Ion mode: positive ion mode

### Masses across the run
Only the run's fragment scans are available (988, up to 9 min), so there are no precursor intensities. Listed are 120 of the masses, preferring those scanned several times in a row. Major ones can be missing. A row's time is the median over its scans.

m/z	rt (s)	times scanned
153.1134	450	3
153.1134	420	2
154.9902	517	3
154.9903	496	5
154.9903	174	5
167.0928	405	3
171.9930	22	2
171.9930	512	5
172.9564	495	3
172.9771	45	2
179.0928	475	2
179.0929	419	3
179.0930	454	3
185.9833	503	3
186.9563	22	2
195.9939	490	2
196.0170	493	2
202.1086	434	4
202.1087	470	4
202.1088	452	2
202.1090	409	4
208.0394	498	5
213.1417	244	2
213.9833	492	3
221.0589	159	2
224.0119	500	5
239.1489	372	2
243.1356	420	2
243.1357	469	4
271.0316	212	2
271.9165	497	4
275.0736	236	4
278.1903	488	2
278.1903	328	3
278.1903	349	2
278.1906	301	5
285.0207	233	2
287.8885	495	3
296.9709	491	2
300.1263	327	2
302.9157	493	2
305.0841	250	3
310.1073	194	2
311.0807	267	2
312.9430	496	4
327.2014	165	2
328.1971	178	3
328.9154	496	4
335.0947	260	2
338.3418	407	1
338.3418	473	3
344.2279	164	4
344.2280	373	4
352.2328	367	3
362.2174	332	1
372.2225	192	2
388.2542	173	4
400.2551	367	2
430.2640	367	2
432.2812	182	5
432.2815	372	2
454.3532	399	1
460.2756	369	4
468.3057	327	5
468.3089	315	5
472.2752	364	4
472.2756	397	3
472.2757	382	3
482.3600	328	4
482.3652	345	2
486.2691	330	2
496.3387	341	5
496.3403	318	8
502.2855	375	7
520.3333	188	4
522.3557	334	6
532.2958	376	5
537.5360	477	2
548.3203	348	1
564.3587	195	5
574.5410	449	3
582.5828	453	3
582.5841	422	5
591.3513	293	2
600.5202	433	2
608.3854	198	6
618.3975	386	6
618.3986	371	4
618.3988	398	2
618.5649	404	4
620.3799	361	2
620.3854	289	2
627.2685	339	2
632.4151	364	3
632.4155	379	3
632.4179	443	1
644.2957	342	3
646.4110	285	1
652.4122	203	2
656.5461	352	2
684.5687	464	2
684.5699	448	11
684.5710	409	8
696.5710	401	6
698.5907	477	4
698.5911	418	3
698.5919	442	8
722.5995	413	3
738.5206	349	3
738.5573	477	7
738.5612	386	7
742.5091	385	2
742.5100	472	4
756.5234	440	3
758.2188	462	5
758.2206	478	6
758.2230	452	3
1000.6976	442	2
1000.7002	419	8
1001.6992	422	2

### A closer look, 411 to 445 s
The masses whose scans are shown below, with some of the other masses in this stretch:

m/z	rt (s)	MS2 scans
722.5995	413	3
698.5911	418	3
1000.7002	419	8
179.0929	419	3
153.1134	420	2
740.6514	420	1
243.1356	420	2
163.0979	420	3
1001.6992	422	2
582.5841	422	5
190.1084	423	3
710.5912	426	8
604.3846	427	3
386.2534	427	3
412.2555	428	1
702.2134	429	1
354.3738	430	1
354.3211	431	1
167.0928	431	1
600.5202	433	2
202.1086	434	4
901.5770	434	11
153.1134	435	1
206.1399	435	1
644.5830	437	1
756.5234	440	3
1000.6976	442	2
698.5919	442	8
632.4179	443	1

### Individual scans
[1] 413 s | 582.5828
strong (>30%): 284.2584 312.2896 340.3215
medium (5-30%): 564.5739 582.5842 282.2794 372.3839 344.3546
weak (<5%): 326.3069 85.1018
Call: C37H76NO3+; most likely C37H75NO3 as [M+H]+. No structure assigned. (p = 0.93).
Assigned peaks: 582.5842: precursor; 564.5739: C37H74NO2+; 372.3839: C23H50NO2+; 344.3546: C21H46NO2+; 340.3215: C21H42NO2+; 326.3069: C20H40NO2+; 284.2584: C17H34NO2+; 282.2794: C18H36NO+

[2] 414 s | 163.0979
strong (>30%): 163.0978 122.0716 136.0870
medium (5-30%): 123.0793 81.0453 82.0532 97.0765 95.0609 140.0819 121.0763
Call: Ion formula C8H11N4+; adduct and structure open. (p = 1.00).
Assigned peaks: 163.0978: precursor; 136.0870: C7H10N3+; 123.0793: C6H9N3+•; 122.0716: C6H8N3+; 121.0763: C7H9N2+; 97.0765: C5H9N2+; 95.0609: C5H7N2+; 81.0453: C4H5N2+

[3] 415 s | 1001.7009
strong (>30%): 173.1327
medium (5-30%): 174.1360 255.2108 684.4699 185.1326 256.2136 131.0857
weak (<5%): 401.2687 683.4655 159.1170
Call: By mass alone: 173.1327 C13H17+, 131.0857 C10H11+. Formula: undetermined. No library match.

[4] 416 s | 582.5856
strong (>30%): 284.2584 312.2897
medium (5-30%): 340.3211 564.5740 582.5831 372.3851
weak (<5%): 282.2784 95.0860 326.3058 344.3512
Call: C37H76NO3+; most likely C37H75NO3 as [M+H]+. No structure assigned. (p = 0.93).
Assigned peaks: 582.5831: precursor; 564.5740: C37H74NO2+; 372.3851: C23H50NO2+; 340.3211: C21H42NO2+; 312.2897: C19H38NO2+; 284.2584: C17H34NO2+

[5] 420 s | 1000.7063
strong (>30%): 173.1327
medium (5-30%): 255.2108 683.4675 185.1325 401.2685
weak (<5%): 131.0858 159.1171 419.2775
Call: Tentative composition C65H94NO7+. (p = 0.66).
Assigned peaks: 683.4675: C45H63O5+; 255.2108: C19H27+; 185.1325: C14H17+; 173.1327: C13H17+; 131.0858: C10H11+
Possible structures for C65H90O7 [M+NH4]+ (probability): CC(C)c1ccc2c(c1)CCC1C(C)(C(=O)OCC(CO)(COC(=O)C3(C)CCCC4(C)c5ccc(C(C)C)cc5CCC34)COC(=O)C3(C)CCCC4(C)c5ccc(C(C)C)cc5CCC34)CCCC21C 45%; CC(C)c1ccc2c(c1)CCC1CC(C)(C(=O)OCC(CO)(COC(=O)C3(C)CCCC4(C)c5ccc(C(C)C)cc5CCC34)COC(=O)C3(C)CCCC4(C)c5ccc(C(C)C)cc5CCC34)CCC21C 4%; other 51%

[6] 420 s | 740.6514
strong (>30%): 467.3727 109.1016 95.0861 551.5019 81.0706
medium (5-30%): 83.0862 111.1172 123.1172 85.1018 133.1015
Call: By mass alone: 133.1015 C10H13+, 123.1172 C9H15+, 111.1172 C8H15+, 109.1016 C8H13+, 95.0861 C7H11+, 85.1018 C6H13+, 83.0862 C6H11+, 81.0706 C6H9+. Formula: undetermined. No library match.

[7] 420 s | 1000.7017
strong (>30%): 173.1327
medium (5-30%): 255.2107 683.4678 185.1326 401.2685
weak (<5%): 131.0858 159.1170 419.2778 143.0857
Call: Tentative composition C65H94NO7+. (p = 0.66).
Assigned peaks: 683.4678: C45H63O5+; 255.2107: C19H27+; 185.1326: C14H17+; 173.1327: C13H17+; 131.0858: C10H11+
Possible structures for C65H90O7 [M+NH4]+ (probability): CC(C)c1ccc2c(c1)CCC1C(C)(C(=O)OCC(CO)(COC(=O)C3(C)CCCC4(C)c5ccc(C(C)C)cc5CCC34)COC(=O)C3(C)CCCC4(C)c5ccc(C(C)C)cc5CCC34)CCCC21C 45%; CC(C)c1ccc2c(c1)CCC1CC(C)(C(=O)OCC(CO)(COC(=O)C3(C)CCCC4(C)c5ccc(C(C)C)cc5CCC34)COC(=O)C3(C)CCCC4(C)c5ccc(C(C)C)cc5CCC34)CCC21C 4%; other 51%

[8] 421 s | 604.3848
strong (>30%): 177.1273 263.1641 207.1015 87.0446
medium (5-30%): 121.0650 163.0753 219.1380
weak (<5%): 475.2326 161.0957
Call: [M+NH4]+ of C34H50O8, probably Cc1cc(CCC(=O)OCCOCCOCCOC(=O)CCc2cc(C)c(O)c(C(C)(C)C)c2)cc(C(C)(C)C)c1O. (p = 0.85).
Assigned peaks: 263.1641: C16H23O3+ from *CCOC(=O)CCc1cc(C)c(O)c(C(C)(C)C)c1; 219.1380: C14H19O2+ from *C(=O)CCc1cc(C)c(O)c(C(C)(C)C)c1; 207.1015: C12H15O3+; 177.1273: C12H17O+ from *Cc1cc(C)c(O)c(C(C)(C)C)c1; 163.0753: C10H11O2+; 121.0650: C8H9O+; 87.0446: C4H7O2+
Possible structures for C34H50O8 [M+NH4]+ (probability): Cc1cc(CCC(=O)OCCOCCOCCOC(=O)CCc2cc(C)c(O)c(C(C)(C)C)c2)cc(C(C)(C)C)c1O 85%; other 15%

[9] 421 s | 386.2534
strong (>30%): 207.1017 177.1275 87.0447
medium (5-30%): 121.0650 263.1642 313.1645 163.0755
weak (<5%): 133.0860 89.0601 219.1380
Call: [M+NH4]+ of C20H32O6, probably Cc1cc(CCC(=O)OCCOCCOCCO)cc(C(C)(C)C)c1O. (p = 0.80). Likely class: Benzene and substituted derivatives.
Assigned peaks: 313.1645: C16H25O6+ from *c1cc(CCC(=O)OCCOCCOCCO)cc(C)c1O; 207.1017: C12H15O3+; 177.1275: C12H17O+ from *Cc1cc(C)c(O)c(C(C)(C)C)c1; 163.0755: C10H11O2+; 133.0860: C6H13O3+ from *CCOCCOCCO; 121.0650: C8H9O+; 87.0447: C4H7O2+
Possible structures for C20H32O6 [M+NH4]+ (probability): Cc1cc(CCC(=O)OCCOCCOCCO)cc(C(C)(C)C)c1O 80%; other 20%

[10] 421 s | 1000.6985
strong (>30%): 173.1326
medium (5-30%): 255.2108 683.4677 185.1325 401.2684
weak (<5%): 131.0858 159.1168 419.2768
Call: Tentative composition C65H94NO7+. (p = 0.66).
Assigned peaks: 683.4677: C45H63O5+; 255.2108: C19H27+; 185.1325: C14H17+; 173.1326: C13H17+; 131.0858: C10H11+
Possible structures for C65H90O7 [M+NH4]+ (probability): CC(C)c1ccc2c(c1)CCC1C(C)(C(=O)OCC(CO)(COC(=O)C3(C)CCCC4(C)c5ccc(C(C)C)cc5CCC34)COC(=O)C3(C)CCCC4(C)c5ccc(C(C)C)cc5CCC34)CCCC21C 45%; CC(C)c1ccc2c(c1)CCC1CC(C)(C(=O)OCC(CO)(COC(=O)C3(C)CCCC4(C)c5ccc(C(C)C)cc5CCC34)COC(=O)C3(C)CCCC4(C)c5ccc(C(C)C)cc5CCC34)CCC21C 4%; other 51%

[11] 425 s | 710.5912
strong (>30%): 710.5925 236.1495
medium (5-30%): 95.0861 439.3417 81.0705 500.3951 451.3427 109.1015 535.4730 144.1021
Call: Fragments are those of a DGTS or DGTA betaine lipid. Mass fits DGTS 32:1, C42H79NO7, as [M+H]+. Sum composition; the individual chains are not resolved.
Assigned peaks: 710.5925: precursor; 535.4730: C34H63O4+; 500.3951: C28H54NO6+; 451.3427: C27H47O5+; 439.3417: C26H47O5+; 236.1495: C10H22NO5+; 144.1021: C7H14NO2+; 109.1015: C8H13+; 95.0861: C7H11+; 81.0705: C6H9+

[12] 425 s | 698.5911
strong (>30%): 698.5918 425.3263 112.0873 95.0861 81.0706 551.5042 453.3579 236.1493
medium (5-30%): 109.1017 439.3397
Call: DGTS or DGTA betaine lipid; DGTS 31:0; C41H79NO7; [M+H]+.
Assigned peaks: 698.5918: precursor; 551.5042: C35H67O4+; 453.3579: C27H49O5+; 425.3263: C25H45O5+; 236.1493: C10H22NO5+; 109.1017: C8H13+; 95.0861: C7H11+; 81.0706: C6H9+

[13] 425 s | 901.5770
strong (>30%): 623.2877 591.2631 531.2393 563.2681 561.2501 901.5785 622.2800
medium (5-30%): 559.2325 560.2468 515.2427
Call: Formula: undetermined. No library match.

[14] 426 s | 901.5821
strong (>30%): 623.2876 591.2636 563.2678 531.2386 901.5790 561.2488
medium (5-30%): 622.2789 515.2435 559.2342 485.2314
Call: Formula: undetermined. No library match.

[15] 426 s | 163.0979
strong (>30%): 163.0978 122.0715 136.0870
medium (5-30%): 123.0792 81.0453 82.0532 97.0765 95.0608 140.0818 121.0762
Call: Ion formula C8H11N4+; adduct and structure open. (p = 1.00).
Assigned peaks: 163.0978: precursor; 136.0870: C7H10N3+; 123.0792: C6H9N3+•; 122.0715: C6H8N3+; 121.0762: C7H9N2+; 97.0765: C5H9N2+; 95.0608: C5H7N2+; 81.0453: C4H5N2+

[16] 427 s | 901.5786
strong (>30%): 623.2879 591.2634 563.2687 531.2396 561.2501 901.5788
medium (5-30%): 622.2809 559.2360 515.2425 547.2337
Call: Formula: undetermined. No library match.

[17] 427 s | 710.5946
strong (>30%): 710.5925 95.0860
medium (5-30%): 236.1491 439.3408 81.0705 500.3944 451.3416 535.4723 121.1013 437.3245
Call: Level 3: DGTS 32:1 | C42H79NO7 | [M+H]+. Sum composition; the individual chains are not resolved.
Assigned peaks: 710.5925: precursor; 535.4723: C34H63O4+; 121.1013: C9H13+; 95.0860: C7H11+; 81.0705: C6H9+

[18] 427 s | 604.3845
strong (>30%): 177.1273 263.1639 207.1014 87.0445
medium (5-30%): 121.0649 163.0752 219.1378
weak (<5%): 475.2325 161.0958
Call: [M+NH4]+ of C34H50O8, probably Cc1cc(CCC(=O)OCCOCCOCCOC(=O)CCc2cc(C)c(O)c(C(C)(C)C)c2)cc(C(C)(C)C)c1O. (p = 0.85). Likely class: Benzene and substituted derivatives.
Assigned peaks: 219.1378: C14H19O2+ from *C(=O)CCc1cc(C)c(O)c(C(C)(C)C)c1; 207.1014: C12H15O3+; 177.1273: C12H17O+ from *Cc1cc(C)c(O)c(C(C)(C)C)c1; 163.0752: C10H11O2+; 121.0649: C8H9O+; 87.0445: C4H7O2+
Possible structures for C34H50O8 [M+NH4]+ (probability): Cc1cc(CCC(=O)OCCOCCOCCOC(=O)CCc2cc(C)c(O)c(C(C)(C)C)c2)cc(C(C)(C)C)c1O 85%; other 15%

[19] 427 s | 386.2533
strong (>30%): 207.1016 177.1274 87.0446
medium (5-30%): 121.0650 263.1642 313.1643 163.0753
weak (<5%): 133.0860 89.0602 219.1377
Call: [M+NH4]+ of C20H32O6, probably Cc1cc(CCC(=O)OCCOCCOCCO)cc(C(C)(C)C)c1O. (p = 0.80).
Assigned peaks: 207.1016: C12H15O3+; 177.1274: C12H17O+ from *Cc1cc(C)c(O)c(C(C)(C)C)c1; 163.0753: C10H11O2+; 133.0860: C6H13O3+ from *CCOCCOCCO; 121.0650: C8H9O+; 87.0446: C4H7O2+
Possible structures for C20H32O6 [M+NH4]+ (probability): Cc1cc(CCC(=O)OCCOCCOCCO)cc(C(C)(C)C)c1O 80%; other 20%

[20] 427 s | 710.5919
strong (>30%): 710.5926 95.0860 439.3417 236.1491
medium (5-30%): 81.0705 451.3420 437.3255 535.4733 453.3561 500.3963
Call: Lipid: DGTS 32:1 (C42H79NO7, [M+H]+). Sum composition; the individual chains are not resolved.
Assigned peaks: 710.5926: precursor; 535.4733: C34H63O4+; 500.3963: C28H54NO6+; 451.3420: C27H47O5+; 95.0860: C7H11+; 81.0705: C6H9+

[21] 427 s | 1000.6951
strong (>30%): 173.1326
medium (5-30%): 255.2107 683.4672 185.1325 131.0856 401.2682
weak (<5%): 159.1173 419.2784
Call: By mass alone: 173.1326 C13H17+, 131.0856 C10H11+. Formula: undetermined. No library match.

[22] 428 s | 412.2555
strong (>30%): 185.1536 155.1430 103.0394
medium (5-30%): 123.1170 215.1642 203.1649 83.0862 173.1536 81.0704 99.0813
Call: C18H38NO9+; most likely C18H34O9 as [M+NH4]+. No structure assigned. (p = 0.96).
Assigned peaks: 215.1642: C12H23O3+; 203.1649: C11H23O3+; 185.1536: C11H21O2+; 173.1536: C10H21O2+; 155.1430: C10H19O+; 123.1170: C9H15+; 103.0394: C4H7O3+; 99.0813: C6H11O+; 83.0862: C6H11+; 81.0704: C6H9+

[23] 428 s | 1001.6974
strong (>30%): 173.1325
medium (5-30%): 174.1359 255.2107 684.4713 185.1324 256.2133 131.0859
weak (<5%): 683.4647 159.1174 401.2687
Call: Tentative composition C64H93N2O7+. This ion alone may not settle the call. (p = 0.63).
Assigned peaks: 683.4647: C40H63N2O7+; 255.2107: C19H27+; 185.1324: C14H17+; 173.1325: C13H17+; 131.0859: C10H11+

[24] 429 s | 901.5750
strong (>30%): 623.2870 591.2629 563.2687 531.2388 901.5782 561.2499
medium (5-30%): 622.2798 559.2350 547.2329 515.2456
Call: Formula: undetermined. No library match.

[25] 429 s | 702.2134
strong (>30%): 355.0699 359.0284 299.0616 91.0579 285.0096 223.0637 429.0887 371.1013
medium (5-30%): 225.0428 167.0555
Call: Reads as siloxane background ion. (p = 0.95)

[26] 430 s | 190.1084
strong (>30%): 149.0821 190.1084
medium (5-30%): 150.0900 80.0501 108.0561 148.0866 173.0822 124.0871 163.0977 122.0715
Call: Ion formula C9H12N5+; adduct and structure open. (p = 0.99).
Assigned peaks: 190.1084: precursor; 173.0822: C9H9N4+; 163.0977: C8H11N4+; 150.0900: C7H10N4+•; 149.0821: C7H9N4+; 148.0866: C8H10N3+; 124.0871: C6H10N3+; 122.0715: C6H8N3+; 108.0561: C5H6N3+; 80.0501: C5H6N+

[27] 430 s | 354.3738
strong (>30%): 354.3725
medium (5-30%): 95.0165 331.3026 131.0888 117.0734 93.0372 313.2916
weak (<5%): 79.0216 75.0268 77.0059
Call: Formula: undetermined. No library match.

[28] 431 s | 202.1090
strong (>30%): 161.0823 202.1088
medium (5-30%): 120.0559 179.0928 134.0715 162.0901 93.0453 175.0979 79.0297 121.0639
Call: Ion formula C10H12N5+; adduct and structure open. (p = 0.99).
Assigned peaks: 202.1088: precursor; 175.0979: C9H11N4+; 161.0823: C8H9N4+; 134.0715: C7H8N3+; 120.0559: C6H6N3+; 93.0453: C5H5N2+; 79.0297: C4H3N2+

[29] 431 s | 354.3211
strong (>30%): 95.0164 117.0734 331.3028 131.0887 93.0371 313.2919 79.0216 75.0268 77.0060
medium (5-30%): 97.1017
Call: By mass alone: 97.1017 C7H13+. Formula: undetermined. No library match.

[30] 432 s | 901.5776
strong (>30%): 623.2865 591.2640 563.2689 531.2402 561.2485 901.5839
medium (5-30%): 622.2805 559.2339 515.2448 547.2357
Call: Formula: undetermined. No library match.

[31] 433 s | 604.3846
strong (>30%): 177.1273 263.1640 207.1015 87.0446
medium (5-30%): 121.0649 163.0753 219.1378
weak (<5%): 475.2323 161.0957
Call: [M+NH4]+ of C34H50O8, probably Cc1cc(CCC(=O)OCCOCCOCCOC(=O)CCc2cc(C)c(O)c(C(C)(C)C)c2)cc(C(C)(C)C)c1O. (p = 0.85). Likely class: Benzene and substituted derivatives.
Assigned peaks: 219.1378: C14H19O2+ from *C(=O)CCc1cc(C)c(O)c(C(C)(C)C)c1; 207.1015: C12H15O3+; 177.1273: C12H17O+ from *Cc1cc(C)c(O)c(C(C)(C)C)c1; 163.0753: C10H11O2+; 121.0649: C8H9O+; 87.0446: C4H7O2+
Possible structures for C34H50O8 [M+NH4]+ (probability): Cc1cc(CCC(=O)OCCOCCOCCOC(=O)CCc2cc(C)c(O)c(C(C)(C)C)c2)cc(C(C)(C)C)c1O 85%; other 15%

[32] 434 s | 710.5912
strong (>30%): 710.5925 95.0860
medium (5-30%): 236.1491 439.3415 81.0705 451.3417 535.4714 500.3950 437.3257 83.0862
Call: Level 3: DGTS 32:1 | C42H79NO7 | [M+H]+. Sum composition; the individual chains are not resolved.
Assigned peaks: 710.5925: precursor; 500.3950: C28H54NO6+; 451.3417: C27H47O5+; 95.0860: C7H11+; 83.0862: C6H11+; 81.0705: C6H9+

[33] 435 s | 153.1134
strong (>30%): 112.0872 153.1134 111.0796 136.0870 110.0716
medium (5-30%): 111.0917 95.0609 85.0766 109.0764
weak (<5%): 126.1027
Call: Ion formula C7H13N4+; adduct and structure open. (p = 1.00).
Assigned peaks: 153.1134: precursor; 136.0870: C7H10N3+; 112.0872: C5H10N3+; 111.0917: C6H11N2+; 110.0716: C5H8N3+; 109.0764: C6H9N2+; 95.0609: C5H7N2+; 85.0766: C4H9N2+

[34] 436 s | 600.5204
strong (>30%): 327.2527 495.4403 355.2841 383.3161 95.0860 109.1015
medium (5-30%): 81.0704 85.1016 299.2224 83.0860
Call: triacylglycerol; TG 32:0; C35H66O6; [M+NH4]+. Sum composition; the individual chains are not resolved.
Assigned peaks: 383.3161: C23H43O4+; 299.2224: C17H31O4+; 109.1015: C8H13+; 95.0860: C7H11+; 85.1016: C6H13+; 83.0860: C6H11+; 81.0704: C6H9+

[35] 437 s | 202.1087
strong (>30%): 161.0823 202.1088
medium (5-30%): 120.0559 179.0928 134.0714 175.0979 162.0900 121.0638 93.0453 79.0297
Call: Ion formula C10H12N5+; adduct and structure open. (p = 0.99).
Assigned peaks: 202.1088: precursor; 175.0979: C9H11N4+; 161.0823: C8H9N4+; 134.0714: C7H8N3+; 120.0559: C6H6N3+; 93.0453: C5H5N2+; 79.0297: C4H3N2+

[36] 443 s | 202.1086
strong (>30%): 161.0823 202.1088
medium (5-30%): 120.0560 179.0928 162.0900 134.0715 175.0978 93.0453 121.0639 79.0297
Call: Ion formula C10H12N5+; adduct and structure open. (p = 0.99).
Assigned peaks: 202.1088: precursor; 175.0978: C9H11N4+; 161.0823: C8H9N4+; 134.0715: C7H8N3+; 120.0560: C6H6N3+; 93.0453: C5H5N2+; 79.0297: C4H3N2+

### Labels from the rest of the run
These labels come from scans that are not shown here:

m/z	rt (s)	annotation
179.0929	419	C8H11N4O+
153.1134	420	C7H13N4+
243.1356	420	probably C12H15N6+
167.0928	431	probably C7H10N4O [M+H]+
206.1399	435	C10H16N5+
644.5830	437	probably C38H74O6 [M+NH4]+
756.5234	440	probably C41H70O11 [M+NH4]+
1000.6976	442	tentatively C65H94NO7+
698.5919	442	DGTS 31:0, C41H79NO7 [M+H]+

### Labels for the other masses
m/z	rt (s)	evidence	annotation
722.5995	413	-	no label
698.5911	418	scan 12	DGTS 31:0, C41H79NO7 [M+H]+
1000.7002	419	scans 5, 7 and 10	tentatively C65H94NO7+
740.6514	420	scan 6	no label
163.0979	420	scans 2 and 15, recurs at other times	C8H11N4+ (perhaps background, or a peak's tail)
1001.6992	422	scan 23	tentatively C64H93N2O7+
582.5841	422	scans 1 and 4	probably C37H75NO3 [M+H]+
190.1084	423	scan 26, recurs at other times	C9H12N5+ (perhaps background, or a peak's tail)
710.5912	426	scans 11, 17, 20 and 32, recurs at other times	DGTS 32:1, C42H79NO7 [M+H]+ (perhaps background, or a peak's tail)
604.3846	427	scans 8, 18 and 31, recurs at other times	likely Cc1cc(CCC(=O)OCCOCCOCCOC(=O)CCc2cc(C)c(O)c(C(C)(C)C)c2)cc(C(C)(C)C)c1O, C34H50O8 [M+NH4]+, usually a lab contaminant (perhaps background, or a peak's tail)
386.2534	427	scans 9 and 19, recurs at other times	likely Cc1cc(CCC(=O)OCCOCCOCCO)cc(C(C)(C)C)c1O, C20H32O6 [M+NH4]+, usually a lab contaminant (perhaps background, or a peak's tail)
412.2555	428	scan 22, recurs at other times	probably C18H34O9 [M+NH4]+ (perhaps background, or a peak's tail)
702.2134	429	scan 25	probably a siloxane background ion
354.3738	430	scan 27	no label
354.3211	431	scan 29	no label
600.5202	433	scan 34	TG 32:0, C35H66O6 [M+NH4]+
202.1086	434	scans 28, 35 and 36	C10H12N5+
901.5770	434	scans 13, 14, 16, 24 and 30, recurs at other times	no label (perhaps background, or a peak's tail)
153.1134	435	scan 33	C7H13N4+
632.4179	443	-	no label